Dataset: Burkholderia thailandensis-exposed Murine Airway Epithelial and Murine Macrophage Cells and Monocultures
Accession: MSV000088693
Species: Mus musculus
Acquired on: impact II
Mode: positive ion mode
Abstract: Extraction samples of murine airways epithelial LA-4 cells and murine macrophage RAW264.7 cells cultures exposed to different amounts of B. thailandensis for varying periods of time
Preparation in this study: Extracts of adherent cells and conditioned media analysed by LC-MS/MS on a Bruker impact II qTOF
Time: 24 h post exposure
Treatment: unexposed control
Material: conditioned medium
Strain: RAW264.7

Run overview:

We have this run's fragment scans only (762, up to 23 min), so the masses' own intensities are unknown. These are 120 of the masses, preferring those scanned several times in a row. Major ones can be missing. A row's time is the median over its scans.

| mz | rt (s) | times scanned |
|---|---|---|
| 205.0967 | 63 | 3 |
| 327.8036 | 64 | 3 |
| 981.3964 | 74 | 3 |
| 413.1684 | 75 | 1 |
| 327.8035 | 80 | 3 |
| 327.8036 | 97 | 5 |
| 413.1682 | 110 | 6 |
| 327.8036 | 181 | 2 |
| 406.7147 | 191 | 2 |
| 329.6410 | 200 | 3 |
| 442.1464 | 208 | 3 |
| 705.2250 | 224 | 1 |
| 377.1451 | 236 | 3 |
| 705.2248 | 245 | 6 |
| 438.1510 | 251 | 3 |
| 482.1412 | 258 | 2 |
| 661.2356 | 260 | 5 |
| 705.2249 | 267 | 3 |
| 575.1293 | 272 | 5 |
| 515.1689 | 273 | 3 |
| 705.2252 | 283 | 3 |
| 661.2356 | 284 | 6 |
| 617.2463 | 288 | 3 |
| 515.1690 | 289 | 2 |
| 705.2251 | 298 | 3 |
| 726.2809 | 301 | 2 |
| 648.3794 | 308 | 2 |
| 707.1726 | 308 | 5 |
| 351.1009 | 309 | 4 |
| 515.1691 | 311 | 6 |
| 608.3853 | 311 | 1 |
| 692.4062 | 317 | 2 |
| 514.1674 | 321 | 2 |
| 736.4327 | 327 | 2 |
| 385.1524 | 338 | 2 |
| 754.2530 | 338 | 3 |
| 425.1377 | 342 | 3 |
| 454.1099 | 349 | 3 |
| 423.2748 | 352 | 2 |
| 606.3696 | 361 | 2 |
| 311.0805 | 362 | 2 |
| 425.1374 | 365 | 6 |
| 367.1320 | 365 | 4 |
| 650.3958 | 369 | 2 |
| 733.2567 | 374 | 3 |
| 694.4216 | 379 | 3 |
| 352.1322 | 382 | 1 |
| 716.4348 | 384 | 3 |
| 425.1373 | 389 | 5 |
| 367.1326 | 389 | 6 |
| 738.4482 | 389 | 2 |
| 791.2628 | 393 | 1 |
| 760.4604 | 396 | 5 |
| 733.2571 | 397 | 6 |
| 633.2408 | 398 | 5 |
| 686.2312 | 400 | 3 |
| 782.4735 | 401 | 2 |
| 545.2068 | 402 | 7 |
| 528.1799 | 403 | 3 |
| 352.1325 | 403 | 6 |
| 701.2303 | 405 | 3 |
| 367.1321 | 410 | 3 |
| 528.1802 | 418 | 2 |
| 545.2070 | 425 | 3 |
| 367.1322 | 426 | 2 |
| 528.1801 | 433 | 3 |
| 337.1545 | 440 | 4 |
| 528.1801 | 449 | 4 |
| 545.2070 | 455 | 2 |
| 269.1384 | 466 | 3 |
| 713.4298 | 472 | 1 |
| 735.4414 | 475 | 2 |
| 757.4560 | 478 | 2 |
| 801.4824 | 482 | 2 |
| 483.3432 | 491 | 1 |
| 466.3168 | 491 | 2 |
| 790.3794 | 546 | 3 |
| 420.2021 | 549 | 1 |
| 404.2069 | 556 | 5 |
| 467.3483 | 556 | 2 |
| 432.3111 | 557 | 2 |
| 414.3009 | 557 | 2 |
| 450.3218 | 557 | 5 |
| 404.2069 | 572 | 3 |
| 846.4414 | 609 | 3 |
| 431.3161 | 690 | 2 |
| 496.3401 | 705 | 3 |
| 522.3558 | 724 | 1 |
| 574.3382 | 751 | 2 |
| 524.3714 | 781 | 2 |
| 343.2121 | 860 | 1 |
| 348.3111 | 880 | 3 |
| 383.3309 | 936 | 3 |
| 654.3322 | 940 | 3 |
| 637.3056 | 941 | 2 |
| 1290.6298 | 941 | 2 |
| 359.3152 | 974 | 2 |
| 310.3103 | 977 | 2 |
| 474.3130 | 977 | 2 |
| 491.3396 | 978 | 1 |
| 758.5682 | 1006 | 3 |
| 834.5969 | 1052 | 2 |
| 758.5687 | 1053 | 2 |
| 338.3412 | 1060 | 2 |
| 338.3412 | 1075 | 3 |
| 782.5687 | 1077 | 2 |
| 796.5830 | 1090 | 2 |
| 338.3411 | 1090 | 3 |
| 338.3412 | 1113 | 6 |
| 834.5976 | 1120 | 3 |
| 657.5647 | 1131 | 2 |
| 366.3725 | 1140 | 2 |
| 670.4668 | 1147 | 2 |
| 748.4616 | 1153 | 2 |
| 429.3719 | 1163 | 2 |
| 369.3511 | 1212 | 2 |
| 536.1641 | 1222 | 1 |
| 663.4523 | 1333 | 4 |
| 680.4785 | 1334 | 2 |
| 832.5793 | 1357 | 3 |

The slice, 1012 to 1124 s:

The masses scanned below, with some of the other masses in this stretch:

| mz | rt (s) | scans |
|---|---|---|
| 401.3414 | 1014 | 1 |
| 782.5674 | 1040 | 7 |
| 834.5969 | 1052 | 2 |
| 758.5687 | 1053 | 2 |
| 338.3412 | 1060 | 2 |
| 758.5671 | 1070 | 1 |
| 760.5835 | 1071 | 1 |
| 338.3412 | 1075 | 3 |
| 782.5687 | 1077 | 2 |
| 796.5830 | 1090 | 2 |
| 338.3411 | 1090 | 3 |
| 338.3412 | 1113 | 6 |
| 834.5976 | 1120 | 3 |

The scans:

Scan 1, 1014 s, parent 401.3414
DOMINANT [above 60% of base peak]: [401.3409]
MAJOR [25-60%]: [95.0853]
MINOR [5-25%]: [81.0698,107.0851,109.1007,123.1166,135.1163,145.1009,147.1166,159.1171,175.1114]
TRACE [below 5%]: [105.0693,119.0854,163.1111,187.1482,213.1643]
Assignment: The ion is C27H45O2+. (p = 1.00) Class: Steroids and steroid derivatives.

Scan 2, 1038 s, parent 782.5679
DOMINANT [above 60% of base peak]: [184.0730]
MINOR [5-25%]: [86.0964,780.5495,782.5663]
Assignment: Peaks explained: 184.0730 C5H15NO4P+, 86.0964 C5H12N+. Ion C44H81NO8P+, likely [M+H]+ of C44H80NO8P; structure open. (p = 0.94)

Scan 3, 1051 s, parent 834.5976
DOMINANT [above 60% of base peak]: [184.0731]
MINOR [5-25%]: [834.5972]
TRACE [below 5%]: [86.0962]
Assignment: Assigned product ions: 184.0731 C5H15NO4P+, 86.0962 C5H12N+. Probably PC 40:6, C48H84NO8P, as [M+H]+. (p = 0.84)

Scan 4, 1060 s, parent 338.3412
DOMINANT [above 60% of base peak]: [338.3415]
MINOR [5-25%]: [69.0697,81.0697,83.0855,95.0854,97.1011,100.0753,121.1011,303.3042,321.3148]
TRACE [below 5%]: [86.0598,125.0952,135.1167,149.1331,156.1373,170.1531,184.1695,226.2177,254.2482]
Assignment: Tentative: FA 22:1 amide (C22H43NO, [M+H]+). The chain is known only by its carbons and double bonds.

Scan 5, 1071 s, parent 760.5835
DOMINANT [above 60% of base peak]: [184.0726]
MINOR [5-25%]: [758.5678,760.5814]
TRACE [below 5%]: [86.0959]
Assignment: Ion C42H83NO8P+, likely [M+H]+ of C42H82NO8P; structure open. (p = 0.95)

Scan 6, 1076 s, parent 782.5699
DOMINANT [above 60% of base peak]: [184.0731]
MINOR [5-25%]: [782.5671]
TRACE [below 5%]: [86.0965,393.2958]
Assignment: Fragment formulas: 184.0731 C5H15NO4P+, 86.0965 C5H12N+. Ion C44H81NO8P+, likely [M+H]+ of C44H80NO8P; structure open. (p = 0.91)

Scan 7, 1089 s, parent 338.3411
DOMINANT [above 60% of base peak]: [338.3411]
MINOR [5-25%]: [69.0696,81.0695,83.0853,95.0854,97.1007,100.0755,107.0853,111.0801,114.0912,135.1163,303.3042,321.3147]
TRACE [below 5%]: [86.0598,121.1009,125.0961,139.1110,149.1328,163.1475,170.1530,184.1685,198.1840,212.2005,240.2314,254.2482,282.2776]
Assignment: Neutral losses: H3N (ammonia) to 321.3147. [M+H]+ of C22H43NO. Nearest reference: FA 22:1 amide; the fit is partial.

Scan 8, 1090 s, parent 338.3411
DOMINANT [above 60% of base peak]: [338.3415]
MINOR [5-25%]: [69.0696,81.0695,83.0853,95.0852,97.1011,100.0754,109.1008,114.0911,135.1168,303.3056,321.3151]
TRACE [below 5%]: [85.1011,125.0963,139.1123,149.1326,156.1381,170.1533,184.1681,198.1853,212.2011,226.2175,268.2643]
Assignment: C22H43NO, [M+H]+: FA 22:1 amide or an isomer (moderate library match). The chain is known only by its carbons and double bonds.

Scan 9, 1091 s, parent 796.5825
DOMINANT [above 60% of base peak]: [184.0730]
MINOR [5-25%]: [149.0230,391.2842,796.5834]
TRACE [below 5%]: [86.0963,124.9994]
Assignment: The ion is C45H83NO8P+. (p = 0.96) Class: Glycerophospholipids.

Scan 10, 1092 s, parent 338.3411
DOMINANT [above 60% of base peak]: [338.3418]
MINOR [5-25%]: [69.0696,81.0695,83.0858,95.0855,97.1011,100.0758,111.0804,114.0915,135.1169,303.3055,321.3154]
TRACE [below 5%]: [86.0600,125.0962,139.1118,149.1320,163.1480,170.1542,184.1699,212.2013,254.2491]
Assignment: Level 3: C22H43NO | [M+H]+ | FA 22:1 amide or isomer.

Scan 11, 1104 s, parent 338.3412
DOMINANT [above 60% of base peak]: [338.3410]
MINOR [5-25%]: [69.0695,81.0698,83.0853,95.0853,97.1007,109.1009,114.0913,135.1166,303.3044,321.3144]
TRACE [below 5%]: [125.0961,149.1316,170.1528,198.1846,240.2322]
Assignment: Level 3: C22H43NO | [M+H]+ | FA 22:1 amide or isomer. The chain is known only by its carbons and double bonds.

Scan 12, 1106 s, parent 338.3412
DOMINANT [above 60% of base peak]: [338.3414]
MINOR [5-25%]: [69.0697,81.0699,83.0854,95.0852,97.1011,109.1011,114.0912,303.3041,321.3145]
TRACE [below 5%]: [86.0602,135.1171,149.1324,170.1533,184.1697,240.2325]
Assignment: C22H43NO, [M+H]+: FA 22:1 amide or an isomer (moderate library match). The chain is known only by its carbons and double bonds.

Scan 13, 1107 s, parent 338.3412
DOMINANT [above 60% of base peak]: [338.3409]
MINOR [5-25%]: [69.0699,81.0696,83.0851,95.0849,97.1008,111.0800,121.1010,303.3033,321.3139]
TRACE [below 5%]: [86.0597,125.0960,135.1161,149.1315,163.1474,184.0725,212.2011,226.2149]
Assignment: Fragments: 321.3139 C22H41O+, 83.0851 C6H11+. Level 3: C22H43NO | [M+H]+ | FA 22:1 amide or isomer. The chain is known only by its carbons and double bonds.

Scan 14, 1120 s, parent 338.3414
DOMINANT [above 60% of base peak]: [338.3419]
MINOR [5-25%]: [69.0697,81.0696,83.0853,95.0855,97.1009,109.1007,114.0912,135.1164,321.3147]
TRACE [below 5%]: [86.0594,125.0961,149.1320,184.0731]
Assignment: Tentative: FA 22:1 amide (C22H43NO, [M+H]+). The chain is known only by its carbons and double bonds.

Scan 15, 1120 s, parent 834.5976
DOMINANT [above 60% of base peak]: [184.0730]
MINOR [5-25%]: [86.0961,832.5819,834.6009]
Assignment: Peaks explained: 184.0730 C5H15NO4P+, 86.0961 C5H12N+. Ion C48H85NO8P+, likely [M+H]+ of C48H84NO8P; structure open. (p = 0.91) Class: Glycerophospholipids.

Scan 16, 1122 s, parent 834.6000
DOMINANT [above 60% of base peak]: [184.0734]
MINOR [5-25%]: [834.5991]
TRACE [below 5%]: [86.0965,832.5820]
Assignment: Ion C48H85NO8P+, likely [M+H]+ of C48H84NO8P; structure open. (p = 0.93)

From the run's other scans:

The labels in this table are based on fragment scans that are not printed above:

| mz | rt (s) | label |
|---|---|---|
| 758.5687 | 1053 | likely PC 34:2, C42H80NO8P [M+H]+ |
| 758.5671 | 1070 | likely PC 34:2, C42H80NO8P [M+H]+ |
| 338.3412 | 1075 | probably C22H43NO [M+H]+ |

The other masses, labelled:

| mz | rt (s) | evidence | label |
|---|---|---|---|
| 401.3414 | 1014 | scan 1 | C27H45O2+ |
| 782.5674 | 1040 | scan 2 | probably C44H80NO8P [M+H]+ |
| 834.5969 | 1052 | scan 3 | likely PC 40:6, C48H84NO8P [M+H]+ |
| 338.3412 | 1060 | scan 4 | tentatively FA 22:1 amide or an isomer, C22H43NO [M+H]+, usually a lab contaminant |
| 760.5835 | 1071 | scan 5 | probably C42H82NO8P [M+H]+ |
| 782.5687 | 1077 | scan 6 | probably C44H80NO8P [M+H]+ |
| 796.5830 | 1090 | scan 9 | C45H83NO8P+ |
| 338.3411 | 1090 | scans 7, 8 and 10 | tentatively FA 22:1 amide or an isomer, C22H43NO [M+H]+, usually a lab contaminant |
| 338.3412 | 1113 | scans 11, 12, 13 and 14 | tentatively FA 22:1 amide or an isomer, C22H43NO [M+H]+, usually a lab contaminant |
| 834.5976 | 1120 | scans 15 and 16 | probably C48H84NO8P [M+H]+ |